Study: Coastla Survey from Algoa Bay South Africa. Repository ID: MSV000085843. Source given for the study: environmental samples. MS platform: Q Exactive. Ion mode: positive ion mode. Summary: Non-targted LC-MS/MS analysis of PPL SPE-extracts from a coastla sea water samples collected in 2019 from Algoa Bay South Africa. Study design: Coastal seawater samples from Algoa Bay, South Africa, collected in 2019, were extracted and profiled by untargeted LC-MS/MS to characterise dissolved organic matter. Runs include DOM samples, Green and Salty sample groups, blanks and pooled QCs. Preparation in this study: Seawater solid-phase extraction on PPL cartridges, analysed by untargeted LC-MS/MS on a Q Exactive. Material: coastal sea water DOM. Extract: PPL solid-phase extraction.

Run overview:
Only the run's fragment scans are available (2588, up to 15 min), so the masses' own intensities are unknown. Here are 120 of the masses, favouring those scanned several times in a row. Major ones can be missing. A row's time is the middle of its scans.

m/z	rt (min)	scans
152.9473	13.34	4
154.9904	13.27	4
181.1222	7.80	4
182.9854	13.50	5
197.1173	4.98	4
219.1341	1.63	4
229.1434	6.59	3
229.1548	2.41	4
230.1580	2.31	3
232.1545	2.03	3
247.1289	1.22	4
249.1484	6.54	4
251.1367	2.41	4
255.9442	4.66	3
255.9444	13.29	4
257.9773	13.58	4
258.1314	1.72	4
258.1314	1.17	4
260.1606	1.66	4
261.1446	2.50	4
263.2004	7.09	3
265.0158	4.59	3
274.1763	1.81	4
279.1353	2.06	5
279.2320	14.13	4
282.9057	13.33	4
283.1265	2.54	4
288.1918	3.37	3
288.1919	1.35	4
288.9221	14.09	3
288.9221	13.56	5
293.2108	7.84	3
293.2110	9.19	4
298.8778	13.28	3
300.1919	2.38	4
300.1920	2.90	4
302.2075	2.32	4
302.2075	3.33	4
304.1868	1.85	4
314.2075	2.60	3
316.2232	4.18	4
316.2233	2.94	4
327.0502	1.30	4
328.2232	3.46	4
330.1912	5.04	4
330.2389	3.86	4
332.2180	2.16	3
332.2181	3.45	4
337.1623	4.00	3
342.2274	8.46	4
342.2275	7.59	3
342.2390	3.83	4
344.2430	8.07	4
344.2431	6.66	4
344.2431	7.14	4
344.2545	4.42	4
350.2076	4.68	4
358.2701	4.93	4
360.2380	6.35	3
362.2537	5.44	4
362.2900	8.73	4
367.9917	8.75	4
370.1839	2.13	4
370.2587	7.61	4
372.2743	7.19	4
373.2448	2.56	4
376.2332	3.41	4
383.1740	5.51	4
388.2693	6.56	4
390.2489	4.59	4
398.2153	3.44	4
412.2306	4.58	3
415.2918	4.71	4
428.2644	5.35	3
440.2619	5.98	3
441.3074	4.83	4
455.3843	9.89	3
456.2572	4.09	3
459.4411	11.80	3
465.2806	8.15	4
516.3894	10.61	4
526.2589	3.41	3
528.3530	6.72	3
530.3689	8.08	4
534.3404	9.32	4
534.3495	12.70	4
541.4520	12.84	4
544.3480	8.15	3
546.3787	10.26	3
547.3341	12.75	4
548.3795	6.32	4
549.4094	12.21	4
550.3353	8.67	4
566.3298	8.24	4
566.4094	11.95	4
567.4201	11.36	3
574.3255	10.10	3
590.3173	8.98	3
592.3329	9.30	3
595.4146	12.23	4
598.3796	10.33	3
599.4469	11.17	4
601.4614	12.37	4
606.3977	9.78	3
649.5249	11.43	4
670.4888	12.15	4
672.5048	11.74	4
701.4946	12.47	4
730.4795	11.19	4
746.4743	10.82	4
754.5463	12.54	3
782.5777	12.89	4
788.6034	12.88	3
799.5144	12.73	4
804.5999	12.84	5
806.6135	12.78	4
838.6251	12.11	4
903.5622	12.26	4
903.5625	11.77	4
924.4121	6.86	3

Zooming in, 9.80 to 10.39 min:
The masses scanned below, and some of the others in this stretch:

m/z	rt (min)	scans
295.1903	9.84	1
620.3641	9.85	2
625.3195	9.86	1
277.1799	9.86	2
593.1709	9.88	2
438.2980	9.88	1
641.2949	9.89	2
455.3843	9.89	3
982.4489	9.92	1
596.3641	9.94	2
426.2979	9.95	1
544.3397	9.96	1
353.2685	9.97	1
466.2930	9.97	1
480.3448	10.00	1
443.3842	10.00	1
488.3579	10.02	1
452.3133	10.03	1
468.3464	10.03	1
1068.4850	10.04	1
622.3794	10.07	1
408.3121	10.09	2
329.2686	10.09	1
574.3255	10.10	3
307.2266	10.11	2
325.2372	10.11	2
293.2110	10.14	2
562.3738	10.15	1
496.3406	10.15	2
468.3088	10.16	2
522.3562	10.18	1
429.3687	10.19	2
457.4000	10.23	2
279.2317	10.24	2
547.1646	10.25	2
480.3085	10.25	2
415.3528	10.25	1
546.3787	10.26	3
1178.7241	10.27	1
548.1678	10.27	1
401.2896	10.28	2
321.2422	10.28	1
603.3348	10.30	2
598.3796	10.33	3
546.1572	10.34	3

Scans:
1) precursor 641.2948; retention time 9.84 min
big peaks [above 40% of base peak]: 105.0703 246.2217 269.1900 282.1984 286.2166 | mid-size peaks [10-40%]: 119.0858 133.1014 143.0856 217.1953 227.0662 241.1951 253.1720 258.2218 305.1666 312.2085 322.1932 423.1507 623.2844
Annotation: Likely formula C30H50O12 ([M+K]+, ion C30H50KO12+). Another ion of the same compound would help confirm this. Confidence 0.73.
Annotated peaks: 623.2844 = C30H48KO11+ loss of H2O | 423.1507 = C17H27O12+ | 322.1932 = C22H26O2+• | 312.2085 = C21H28O2+• | 305.1666 = C20H26K+ | 282.1984 = C20H26O+• | 269.1900 = C19H25O+ | 241.1951 = C18H25+ | 217.1953 = C16H25+ | 143.0856 = C11H11+ | 133.1014 = C10H13+ | 119.0858 = C9H11+ | 105.0703 = C8H9+

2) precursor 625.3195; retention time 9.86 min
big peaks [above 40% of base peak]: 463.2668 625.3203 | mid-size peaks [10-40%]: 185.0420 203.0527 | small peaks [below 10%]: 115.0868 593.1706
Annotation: Appears at about the same time as scan 1, and together they fit one molecule, C30H50O12, as [M+K]+ there and [M+Na]+ here. Tentatively CCC=CCC=CCC=CCCCCCCCC(=O)OCC1OC(OC2(CO)OC(CO)C(O)C2O)C(O)C(O)C1O or a related isomer (C30H50O12, [M+Na]+). Confidence 0.51.
Possible structures for C30H50O12 [M+Na]+ (probability): CCC=CCC=CCC=CCCCCCCCC(=O)OCC1OC(OC2(CO)OC(CO)C(O)C2O)C(O)C(O)C1O 16% | CCC=CCC=CCC=CCCCCCCCC(=O)OCC1OC(CO)(OC2OC(CO)C(O)C(O)C2O)C(O)C1O 8% | CCC=CCC=CCC=CCCCCCCCC(=O)OCC1(OC2OC(CO)C(O)C(O)C2O)OC(CO)C(O)C1O 6% | CCCCCCCCC=CCCCCCCCC(=O)OCC(O)C1OC(=O)C(OC2OC(CO)C(O)C(O)C2O)=C1O 5% | other 65%
Annotated peaks: 625.3203 = precursor | 463.2668 = C24H40NaO7+ | 203.0527 = C6H12NaO6+ | 185.0420 = C6H10NaO5+

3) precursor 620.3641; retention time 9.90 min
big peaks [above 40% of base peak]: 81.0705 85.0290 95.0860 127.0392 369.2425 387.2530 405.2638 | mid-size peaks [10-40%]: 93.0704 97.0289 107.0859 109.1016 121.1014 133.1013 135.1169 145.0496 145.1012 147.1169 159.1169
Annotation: Elutes with scan 2, and together they fit one molecule, C30H50O12, as [M+Na]+ there and [M+NH4]+ here. From this scan alone: Tentatively CCC=CCC=CCC=CCCCCCCCC(=O)OCC1OC(CO)(OC2OC(CO)C(O)C(O)C2O)C(O)C1O or a related isomer (C30H50O12, [M+NH4]+). Confidence 0.51.
Possible structures for C30H50O12 [M+NH4]+ (probability): CCC=CCC=CCC=CCCCCCCCC(=O)OCC1OC(CO)(OC2OC(CO)C(O)C(O)C2O)C(O)C1O 7% | CCC=CCC=CCC=CCCCCCCCC(=O)OCC1OC(OC2(CO)OC(CO)C(O)C2O)C(O)C(O)C1O 7% | CCC=CCC=CCC=CCCCCCCCC(=O)OCC1(OC2OC(CO)C(O)C(O)C2O)OC(CO)C(O)C1O 7% | other 79%
Annotated peaks: 159.1169 = C12H15+ | 147.1169 = C11H15+ | 145.1012 = C11H13+ | 145.0496 = C6H9O4+ | 135.1169 = C10H15+ | 133.1013 = C10H13+ | 127.0392 = C6H7O3+ | 121.1014 = C9H13+ | 109.1016 = C8H13+ | 107.0859 = C8H11+ | 97.0289 = C5H5O2+ | 95.0860 = C7H11+ | 93.0704 = C7H9+ | 85.0290 = C4H5O2+ | 81.0705 = C6H9+

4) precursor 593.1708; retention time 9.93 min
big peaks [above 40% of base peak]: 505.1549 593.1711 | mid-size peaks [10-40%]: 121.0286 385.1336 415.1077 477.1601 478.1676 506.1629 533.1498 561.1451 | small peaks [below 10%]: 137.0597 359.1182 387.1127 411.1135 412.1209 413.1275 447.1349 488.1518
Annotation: Level 4: C24H33O17+.
Annotated peaks: 593.1711 = precursor | 561.1451 = C23H29O16+ loss of CH4O | 533.1498 = C22H29O15+ loss of C2H4O2 | 506.1629 = C21H30O14+• | 505.1549 = C21H29O14+ loss of C3H4O3 | 488.1518 = C21H28O13+• | 478.1676 = C20H30O13+• | 477.1601 = C20H29O13+ | 447.1349 = C15H27O15+ | 415.1077 = C14H23O14+ | 412.1209 = C15H24O13+• | 411.1135 = C15H23O13+ | 387.1127 = C13H23O13+ | 385.1336 = C14H25O12+ | 359.1182 = C12H23O12+ | 137.0597 = C8H9O2+ | 121.0286 = C7H5O2+

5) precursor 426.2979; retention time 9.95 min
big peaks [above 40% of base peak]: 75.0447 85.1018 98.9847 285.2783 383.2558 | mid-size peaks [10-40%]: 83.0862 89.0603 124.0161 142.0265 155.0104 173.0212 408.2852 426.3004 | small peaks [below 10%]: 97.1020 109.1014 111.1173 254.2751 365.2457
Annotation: Tentatively the lipid LPE O-15:0 (C20H44NO6P, [M+H]+). Confidence 0.63.
Annotated peaks: 426.3004 = precursor | 383.2558 = C18H40O6P+ loss of C2H5N | 365.2457 = C18H38O5P+ loss of C2H7NO | 285.2783 = C18H37O2+ | 173.0212 = C3H10O6P+ | 155.0104 = C3H8O5P+ | 142.0265 = C2H9NO4P+ | 124.0161 = C2H7NO3P+ | 111.1173 = C8H15+ | 109.1014 = C8H13+ | 98.9847 = H4O4P+ | 97.1020 = C7H13+ | 89.0603 = C4H9O2+ | 85.1018 = C6H13+ | 83.0862 = C6H11+ | 75.0447 = C3H7O2+

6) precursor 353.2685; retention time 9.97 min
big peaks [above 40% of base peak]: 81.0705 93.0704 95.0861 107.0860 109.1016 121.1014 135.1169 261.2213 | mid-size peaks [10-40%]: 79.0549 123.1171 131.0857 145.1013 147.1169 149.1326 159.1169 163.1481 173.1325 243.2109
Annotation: Ion formula C21H37O4+; adduct and structure open. Confidence 1.00.
Annotated peaks: 261.2213 = C18H29O+ loss of C3H8O3 | 243.2109 = C18H27+ | 173.1325 = C13H17+ | 163.1481 = C12H19+ | 159.1169 = C12H15+ | 149.1326 = C11H17+ | 147.1169 = C11H15+ | 145.1013 = C11H13+ | 135.1169 = C10H15+ | 131.0857 = C10H11+ | 123.1171 = C9H15+ | 121.1014 = C9H13+ | 109.1016 = C8H13+ | 107.0860 = C8H11+ | 95.0861 = C7H11+ | 93.0704 = C7H9+ | 81.0705 = C6H9+ | 79.0549 = C6H7+

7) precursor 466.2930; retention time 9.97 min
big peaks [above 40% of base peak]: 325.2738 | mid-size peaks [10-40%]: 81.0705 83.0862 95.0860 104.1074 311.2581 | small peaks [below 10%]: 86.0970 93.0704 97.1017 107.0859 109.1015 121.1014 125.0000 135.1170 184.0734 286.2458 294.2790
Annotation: LPE 17:1, C22H44NO7P, [M+H]+; lysophosphatidylethanolamine by its class-specific fragments. The chain is known only by its carbons and double bonds.
Annotated peaks: 325.2738 = C20H37O3+ | 311.2581 = C19H35O3+ | 294.2790 = C19H36NO+ | 135.1170 = C10H15+ | 121.1014 = C9H13+ | 109.1015 = C8H13+ | 107.0859 = C8H11+ | 97.1017 = C7H13+ | 95.0860 = C7H11+ | 93.0704 = C7H9+ | 83.0862 = C6H11+ | 81.0705 = C6H9+

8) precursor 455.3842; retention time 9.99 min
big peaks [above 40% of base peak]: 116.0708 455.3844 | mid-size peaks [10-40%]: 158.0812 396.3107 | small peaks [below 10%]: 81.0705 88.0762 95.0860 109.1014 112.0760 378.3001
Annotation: Ion formula C26H51N2O4+; adduct and structure open. Confidence 1.00. Class: Carboxylic acids and derivatives.
Annotated peaks: 455.3844 = precursor | 396.3107 = C23H42NO4+ loss of C3H9N | 378.3001 = C23H40NO3+ | 158.0812 = C7H12NO3+ | 116.0708 = C5H10NO2+ | 112.0760 = C6H10NO+ | 109.1014 = C8H13+ | 95.0860 = C7H11+ | 88.0762 = C4H10NO+ | 81.0705 = C6H9+

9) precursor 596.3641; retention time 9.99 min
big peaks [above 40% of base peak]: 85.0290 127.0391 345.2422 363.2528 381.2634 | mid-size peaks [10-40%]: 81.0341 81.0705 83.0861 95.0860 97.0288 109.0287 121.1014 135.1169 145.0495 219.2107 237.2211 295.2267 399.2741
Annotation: Likely formula C28H50O12 ([M+NH4]+, ion C28H54NO12+). Confidence 1.00.
Annotated peaks: 399.2741 = C22H39O6+ | 295.2267 = C18H31O3+ | 237.2211 = C16H29O+ | 219.2107 = C16H27+ | 145.0495 = C6H9O4+ | 135.1169 = C10H15+ | 127.0391 = C6H7O3+ | 121.1014 = C9H13+ | 109.0287 = C6H5O2+ | 97.0288 = C5H5O2+ | 95.0860 = C7H11+ | 85.0290 = C4H5O2+ | 83.0861 = C6H11+ | 81.0705 = C6H9+ | 81.0341 = C5H5O+

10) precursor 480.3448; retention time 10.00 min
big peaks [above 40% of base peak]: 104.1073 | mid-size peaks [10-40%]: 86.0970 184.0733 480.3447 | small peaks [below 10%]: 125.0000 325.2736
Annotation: Ion formula C24H51NO6P+; adduct and structure open. Confidence 1.00.
Annotated peaks: 480.3447 = precursor | 325.2736 = C20H37O3+ | 184.0733 = C5H15NO4P+ | 125.0000 = C2H6O4P+ | 104.1073 = C5H14NO+ | 86.0970 = C5H12N+

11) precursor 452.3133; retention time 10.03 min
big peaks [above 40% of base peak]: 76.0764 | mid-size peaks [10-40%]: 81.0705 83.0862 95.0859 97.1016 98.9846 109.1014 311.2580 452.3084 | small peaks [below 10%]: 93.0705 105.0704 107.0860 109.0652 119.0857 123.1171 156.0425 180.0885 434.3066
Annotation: Level 4: C22H46NO6P | [M+H]+.
Annotated peaks: 311.2580 = C19H35O3+ | 156.0425 = C3H11NO4P+ | 123.1171 = C9H15+ | 119.0857 = C9H11+ | 109.1014 = C8H13+ | 109.0652 = C7H9O+ | 107.0860 = C8H11+ | 105.0704 = C8H9+ | 98.9846 = H4O4P+ | 97.1016 = C7H13+ | 95.0859 = C7H11+ | 93.0705 = C7H9+ | 83.0862 = C6H11+ | 81.0705 = C6H9+ | 76.0764 = C3H10NO+

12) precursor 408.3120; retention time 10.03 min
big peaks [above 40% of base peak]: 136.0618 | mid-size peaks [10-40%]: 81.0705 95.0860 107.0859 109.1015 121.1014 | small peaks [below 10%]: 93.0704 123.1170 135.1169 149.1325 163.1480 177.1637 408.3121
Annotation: Likely formula C25H37N5 ([M+H]+, ion C25H38N5+). Confidence 0.87.
Possible structures for C25H37N5 [M+H]+ (probability): C=C1CCC2C(C)(C)CCCC2(C)C1CCC(C)=CCn1cnc2ncnc(N)c21 (in silico) 7% | CC(C)=CCCC(C)=CCCC(C)=CCCC(C)=CCn1cnc2ncnc(N)c21 5% | CC(=CCn1cnc2ncnc(N)c21)CCC1(C)C(C)CCC2(C)C(C)=CCCC21 (in silico) 4% | CC(=CCn1cnc2ncnc(N)c21)CCC1(C)C2=CCCC(C)(C)C2CCC1C (in silico) 3% | other 81%
Annotated peaks: 408.3121 = precursor | 177.1637 = C13H21+ | 163.1480 = C12H19+ | 149.1325 = C11H17+ | 136.0618 = C5H6N5+ | 135.1169 = C10H15+ | 123.1170 = C9H15+ | 121.1014 = C9H13+ | 109.1015 = C8H13+ | 107.0859 = C8H11+ | 95.0860 = C7H11+ | 93.0704 = C7H9+ | 81.0705 = C6H9+

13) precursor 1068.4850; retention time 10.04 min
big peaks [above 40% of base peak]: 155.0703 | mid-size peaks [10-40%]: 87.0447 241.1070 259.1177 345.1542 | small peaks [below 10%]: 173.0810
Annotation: Likely formula C48H74O25 ([M+NH4]+, ion C48H78NO25+). Confidence 0.90.
Possible structures for C48H74O25 [M+NH4]+ (probability): CC(O)CC(=O)OC(C)CC(=O)OC(C)CC(=O)OC(C)CC(=O)OC(C)CC(=O)OC(C)CC(=O)OC(C)CC(=O)OC(C)CC(=O)OC(C)CC(=O)OC(C)CC(=O)OC(C)CC(=O)OC(C)CC(=O)O (in silico) 21% | other 79%
Annotated peaks: 345.1542 = C16H25O8+ | 259.1177 = C12H19O6+ | 241.1070 = C12H17O5+ | 173.0810 = C8H13O4+ | 155.0703 = C8H11O3+ | 87.0447 = C4H7O2+

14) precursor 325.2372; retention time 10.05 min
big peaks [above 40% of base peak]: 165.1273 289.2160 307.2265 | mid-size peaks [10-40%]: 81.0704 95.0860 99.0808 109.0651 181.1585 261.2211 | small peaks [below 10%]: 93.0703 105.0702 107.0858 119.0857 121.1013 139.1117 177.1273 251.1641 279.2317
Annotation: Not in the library, but it fragments like FA 18:2;O offset by +27.9949 = +CO. 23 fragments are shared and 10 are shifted. Formula C19H32O4, [M+H]+. Treat the relationship as a lead only.
Annotated peaks: 307.2265 = C19H31O3+ loss of H2O | 289.2160 = C19H29O2+ loss of 2 H2O | 279.2317 = C18H31O2+ loss of CH2O2 | 261.2211 = C18H29O+ loss of CH2O2 + H2O | 251.1641 = C15H23O3+ loss of C4H10O | 181.1585 = C12H21O+ | 177.1273 = C12H17O+ | 165.1273 = C11H17O+ | 139.1117 = C9H15O+ | 121.1013 = C9H13+ | 119.0857 = C9H11+ | 109.0651 = C7H9O+ | 107.0858 = C8H11+ | 105.0702 = C8H9+ | 99.0808 = C6H11O+ | 95.0860 = C7H11+ | 93.0703 = C7H9+ | 81.0704 = C6H9+

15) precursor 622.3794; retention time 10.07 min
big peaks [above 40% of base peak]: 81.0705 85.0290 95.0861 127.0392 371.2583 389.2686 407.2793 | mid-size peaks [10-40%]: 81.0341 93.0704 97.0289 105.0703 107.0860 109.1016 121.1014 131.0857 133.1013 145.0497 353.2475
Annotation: Likely formula C30H52O12 ([M+NH4]+, ion C30H56NO12+). Confidence 0.99.
Annotated peaks: 145.0497 = C6H9O4+ | 133.1013 = C10H13+ | 131.0857 = C10H11+ | 127.0392 = C6H7O3+ | 121.1014 = C9H13+ | 109.1016 = C8H13+ | 107.0860 = C8H11+ | 105.0703 = C8H9+ | 97.0289 = C5H5O2+ | 95.0861 = C7H11+ | 93.0704 = C7H9+ | 85.0290 = C4H5O2+ | 81.0705 = C6H9+ | 81.0341 = C5H5O+

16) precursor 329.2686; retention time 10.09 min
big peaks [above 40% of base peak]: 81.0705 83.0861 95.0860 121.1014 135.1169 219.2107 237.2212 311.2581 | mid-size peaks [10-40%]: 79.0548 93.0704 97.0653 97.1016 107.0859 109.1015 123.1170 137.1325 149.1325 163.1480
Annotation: Ion formula C19H37O4+; adduct and structure open. Confidence 1.00.
Annotated peaks: 311.2581 = C19H35O3+ loss of H2O | 237.2212 = C16H29O+ loss of C3H8O3 | 219.2107 = C16H27+ | 163.1480 = C12H19+ | 149.1325 = C11H17+ | 137.1325 = C10H17+ | 135.1169 = C10H15+ | 123.1170 = C9H15+ | 121.1014 = C9H13+ | 109.1015 = C8H13+ | 107.0859 = C8H11+ | 97.1016 = C7H13+ | 97.0653 = C6H9O+ | 95.0860 = C7H11+ | 93.0704 = C7H9+ | 83.0861 = C6H11+ | 81.0705 = C6H9+ | 79.0548 = C6H7+

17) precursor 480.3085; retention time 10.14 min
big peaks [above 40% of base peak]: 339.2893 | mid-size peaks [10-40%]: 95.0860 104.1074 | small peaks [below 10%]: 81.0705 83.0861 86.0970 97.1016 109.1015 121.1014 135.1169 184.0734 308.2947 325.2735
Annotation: Ion formula C23H47NO7P+; adduct and structure open. Confidence 1.00.
Annotated peaks: 339.2893 = C21H39O3+ | 325.2735 = C20H37O3+ | 308.2947 = C20H38NO+ | 184.0734 = C5H15NO4P+ | 135.1169 = C10H15+ | 121.1014 = C9H13+ | 109.1015 = C8H13+ | 104.1074 = C5H14NO+ | 97.1016 = C7H13+ | 95.0860 = C7H11+ | 86.0970 = C5H12N+ | 83.0861 = C6H11+ | 81.0705 = C6H9+

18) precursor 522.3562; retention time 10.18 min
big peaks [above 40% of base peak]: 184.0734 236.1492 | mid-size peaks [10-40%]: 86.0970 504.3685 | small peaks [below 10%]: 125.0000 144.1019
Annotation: Ion formula C26H53NO7P+; adduct and structure open. Confidence 1.00.
Annotated peaks: 184.0734 = C5H15NO4P+ | 144.1019 = C7H14NO2+ | 125.0000 = C2H6O4P+ | 86.0970 = C5H12N+

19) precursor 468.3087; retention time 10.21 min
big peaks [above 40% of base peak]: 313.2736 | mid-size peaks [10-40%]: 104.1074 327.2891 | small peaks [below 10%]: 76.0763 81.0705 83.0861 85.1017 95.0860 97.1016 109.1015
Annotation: Ion formula C22H47NO7P+; adduct and structure open. Confidence 1.00. Class: Glycerophospholipids.
Annotated peaks: 327.2891 = C20H39O3+ | 313.2736 = C19H37O3+ | 109.1015 = C8H13+ | 104.1074 = C5H14NO+ | 97.1016 = C7H13+ | 95.0860 = C7H11+ | 85.1017 = C6H13+ | 83.0861 = C6H11+ | 81.0705 = C6H9+ | 76.0763 = C3H10NO+

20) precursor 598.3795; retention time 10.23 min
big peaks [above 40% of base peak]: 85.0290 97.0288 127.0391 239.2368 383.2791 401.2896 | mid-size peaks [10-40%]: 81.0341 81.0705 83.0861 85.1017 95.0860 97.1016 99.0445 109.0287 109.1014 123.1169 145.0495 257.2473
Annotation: Likely formula C28H52O12 ([M+NH4]+, ion C28H56NO12+). Confidence 0.96.
Annotated peaks: 401.2896 = C22H41O6+ | 257.2473 = C16H33O2+ | 239.2368 = C16H31O+ | 145.0495 = C6H9O4+ | 127.0391 = C6H7O3+ | 123.1169 = C9H15+ | 109.1014 = C8H13+ | 109.0287 = C6H5O2+ | 99.0445 = C5H7O2+ | 97.1016 = C7H13+ | 97.0288 = C5H5O2+ | 95.0860 = C7H11+ | 85.1017 = C6H13+ | 85.0290 = C4H5O2+ | 83.0861 = C6H11+ | 81.0705 = C6H9+ | 81.0341 = C5H5O+

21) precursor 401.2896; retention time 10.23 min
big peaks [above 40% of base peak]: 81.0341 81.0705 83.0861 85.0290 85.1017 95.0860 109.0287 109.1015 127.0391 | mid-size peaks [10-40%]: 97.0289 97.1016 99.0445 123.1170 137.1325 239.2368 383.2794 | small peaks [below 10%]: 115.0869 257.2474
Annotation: Ion formula C22H41O6+; adduct and structure open. Confidence 1.00.
Annotated peaks: 383.2794 = C22H39O5+ loss of H2O | 257.2474 = C16H33O2+ | 239.2368 = C16H31O+ | 137.1325 = C10H17+ | 127.0391 = C6H7O3+ | 123.1170 = C9H15+ | 109.1015 = C8H13+ | 109.0287 = C6H5O2+ | 99.0445 = C5H7O2+ | 97.1016 = C7H13+ | 97.0289 = C5H5O2+ | 95.0860 = C7H11+ | 85.1017 = C6H13+ | 85.0290 = C4H5O2+ | 83.0861 = C6H11+ | 81.0705 = C6H9+ | 81.0341 = C5H5O+

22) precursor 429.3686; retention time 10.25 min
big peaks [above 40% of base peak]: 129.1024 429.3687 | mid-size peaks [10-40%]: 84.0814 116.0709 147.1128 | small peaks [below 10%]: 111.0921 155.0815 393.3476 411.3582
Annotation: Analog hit: 3-hydroxylauroyl lysine | CCCCCCCCCC(O)CC(=O)NC(CCCCN)C(=O)O | [M+H]+ | delta +84.0939 | +C6H12. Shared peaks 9, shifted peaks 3. That gives C24H48N2O4 ([M+H]+). Likely change: C6H12 more (longer chain). The scaffold is a hypothesis.
Annotated peaks: 429.3687 = precursor | 411.3582 = C24H47N2O3+ loss of H2O | 393.3476 = C24H45N2O2+ loss of 2 H2O | 155.0815 = C7H11N2O2+ | 147.1128 = C6H15N2O2+ | 129.1024 = C6H13N2O+ | 111.0921 = C6H11N2+ | 84.0814 = C5H10N+

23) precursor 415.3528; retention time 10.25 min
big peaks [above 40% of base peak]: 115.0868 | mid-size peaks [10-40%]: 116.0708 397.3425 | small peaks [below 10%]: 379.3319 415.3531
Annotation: Likely formula C23H46N2O4 ([M+H]+, ion C23H47N2O4+). Confidence 1.00.
Possible structures for C23H46N2O4 [M+H]+ (probability): 3-hydroxyoctadecanoyl ornithine, CCCCCCCCCCCCCCCC(O)CC(=O)NC(CCCN)C(=O)O 20% | other 80%
Annotated peaks: 415.3531 = precursor | 397.3425 = C23H45N2O3+ loss of H2O | 379.3319 = C23H43N2O2+ loss of 2 H2O | 116.0708 = C5H10NO2+ | 115.0868 = C5H11N2O+

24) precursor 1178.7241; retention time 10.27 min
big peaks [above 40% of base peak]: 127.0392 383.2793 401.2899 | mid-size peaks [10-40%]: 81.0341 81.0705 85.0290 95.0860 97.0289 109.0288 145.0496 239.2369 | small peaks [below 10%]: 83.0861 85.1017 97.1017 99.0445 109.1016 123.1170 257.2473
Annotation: Comes out with scan 20, and the two masses fit one molecule, C28H52O12, as [M+NH4]+ there and [2M+NH4]+ here. That would make the ion C56H108NO24+.
Annotated peaks: 401.2899 = C22H41O6+ | 383.2793 = C22H39O5+ | 257.2473 = C16H33O2+ | 239.2369 = C16H31O+ | 145.0496 = C6H9O4+ | 127.0392 = C6H7O3+ | 123.1170 = C9H15+ | 109.1016 = C8H13+ | 109.0288 = C6H5O2+ | 99.0445 = C5H7O2+ | 97.1017 = C7H13+ | 97.0289 = C5H5O2+ | 95.0860 = C7H11+ | 85.1017 = C6H13+ | 85.0290 = C4H5O2+ | 83.0861 = C6H11+ | 81.0705 = C6H9+ | 81.0341 = C5H5O+

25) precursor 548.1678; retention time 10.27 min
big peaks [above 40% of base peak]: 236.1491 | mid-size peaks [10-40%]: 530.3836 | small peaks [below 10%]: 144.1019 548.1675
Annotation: Fragments with one fitting formula: 144.1019 C7H14NO2+. Candidate ion formulas, none certain: C31H27NNaO7+ 0.36.

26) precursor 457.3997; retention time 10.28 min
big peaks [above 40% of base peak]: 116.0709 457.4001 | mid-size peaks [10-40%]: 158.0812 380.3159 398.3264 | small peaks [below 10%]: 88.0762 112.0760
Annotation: Ion formula C26H53N2O4+; adduct and structure open. Confidence 0.99.
Annotated peaks: 457.4001 = precursor | 398.3264 = C23H44NO4+ loss of C3H9N | 380.3159 = C23H42NO3+ | 158.0812 = C7H12NO3+ | 116.0709 = C5H10NO2+ | 112.0760 = C6H10NO+ | 88.0762 = C4H10NO+

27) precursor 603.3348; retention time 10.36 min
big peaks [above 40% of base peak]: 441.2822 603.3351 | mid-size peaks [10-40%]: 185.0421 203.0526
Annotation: Appears at about the same time as scan 20, and together they fit one molecule, C28H52O12, as [M+NH4]+ there and [M+Na]+ here. That would make the ion C28H52NaO12+.
Annotated peaks: 603.3351 = precursor | 441.2822 = C22H42NaO7+ | 203.0526 = C6H12NaO6+ | 185.0421 = C6H10NaO5+

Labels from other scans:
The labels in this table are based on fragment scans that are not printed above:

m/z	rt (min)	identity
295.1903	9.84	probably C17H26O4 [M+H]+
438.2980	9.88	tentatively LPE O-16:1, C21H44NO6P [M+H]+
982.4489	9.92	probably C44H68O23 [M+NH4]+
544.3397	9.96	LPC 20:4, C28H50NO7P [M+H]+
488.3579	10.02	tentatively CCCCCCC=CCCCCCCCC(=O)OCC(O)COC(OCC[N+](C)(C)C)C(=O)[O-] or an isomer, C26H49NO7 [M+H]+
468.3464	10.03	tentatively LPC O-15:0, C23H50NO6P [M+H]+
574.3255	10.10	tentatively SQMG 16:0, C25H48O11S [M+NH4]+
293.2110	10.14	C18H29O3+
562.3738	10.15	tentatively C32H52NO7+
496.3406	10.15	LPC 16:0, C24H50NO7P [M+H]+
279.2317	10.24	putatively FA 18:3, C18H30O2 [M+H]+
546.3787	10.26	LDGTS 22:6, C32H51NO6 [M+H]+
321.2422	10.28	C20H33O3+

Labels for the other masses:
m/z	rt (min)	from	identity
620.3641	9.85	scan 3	tentatively CCC=CCC=CCC=CCCCCCCCC(=O)OCC1OC(CO)(OC2OC(CO)C(O)C(O)C2O)C(O)C1O or an isomer, C30H50O12 [M+NH4]+
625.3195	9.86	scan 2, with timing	tentatively CCC=CCC=CCC=CCCCCCCCC(=O)OCC1OC(OC2(CO)OC(CO)C(O)C2O)C(O)C(O)C1O or an isomer, C30H50O12 [M+Na]+, though it may just be [M+Na]+ of the molecule that gives 620.3641 (C30H50O12)
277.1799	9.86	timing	probably [M+H-H2O]+ of the molecule that gives 295.1903 (C17H26O4)
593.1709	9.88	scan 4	C24H33O17+
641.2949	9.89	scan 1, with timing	probably [M+K]+ of the molecule that gives 620.3641 (C30H50O12)
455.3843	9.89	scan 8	C26H51N2O4+
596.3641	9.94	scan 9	probably C28H50O12 [M+NH4]+
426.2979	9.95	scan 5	tentatively LPE O-15:0, C20H44NO6P [M+H]+
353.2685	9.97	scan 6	C21H37O4+
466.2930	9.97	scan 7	LPE 17:1, C22H44NO7P [M+H]+
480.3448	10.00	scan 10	C24H51NO6P+
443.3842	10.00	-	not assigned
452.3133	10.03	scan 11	probably C22H46NO6P [M+H]+
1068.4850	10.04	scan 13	probably C48H74O25 [M+NH4]+
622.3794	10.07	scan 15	probably C30H52O12 [M+NH4]+
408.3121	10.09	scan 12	probably C25H37N5 [M+H]+
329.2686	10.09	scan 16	C19H37O4+
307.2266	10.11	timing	probably [M+H-H2O]+ of the molecule that gives 325.2372 (C19H32O4)
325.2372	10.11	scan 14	probably C19H32O4 [M+H]+
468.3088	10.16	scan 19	C22H47NO7P+
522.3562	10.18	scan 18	C26H53NO7P+
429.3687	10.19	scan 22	probably C24H48N2O4 [M+H]+
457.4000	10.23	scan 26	C26H53N2O4+
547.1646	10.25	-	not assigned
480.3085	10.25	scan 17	C23H47NO7P+
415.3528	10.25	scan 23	probably C23H46N2O4 [M+H]+
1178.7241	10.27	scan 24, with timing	probably [2M+NH4]+ of the molecule that gives 598.3796 (C28H52O12)
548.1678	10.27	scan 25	not assigned
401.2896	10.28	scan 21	C22H41O6+
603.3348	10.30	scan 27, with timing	probably [M+Na]+ of the molecule that gives 598.3796 (C28H52O12)
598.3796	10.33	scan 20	probably C28H52O12 [M+NH4]+
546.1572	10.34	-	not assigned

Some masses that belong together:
- At 9.84 min, 2 masses probably come from one molecule, C17H26O4: 295.1903 [M+H]+ and 277.1799 [M+H-H2O]+.
- At 9.85 min, 2 masses probably come from one molecule, tentatively CCC=CCC=CCC=CCCCCCCCC(=O)OCC1OC(CO)(OC2OC(CO)C(O)C(O)C2O)C(O)C1O or an isomer (C30H50O12): 620.3641 [M+NH4]+ and 641.2949 [M+K]+.
- At 10.11 min, 2 masses probably come from one molecule, C19H32O4: 325.2372 [M+H]+ and 307.2266 [M+H-H2O]+.
- At 10.33 min, 3 masses probably come from one molecule, C28H52O12: 598.3796 [M+NH4]+, 603.3348 [M+Na]+ and 1178.7241 [2M+NH4]+.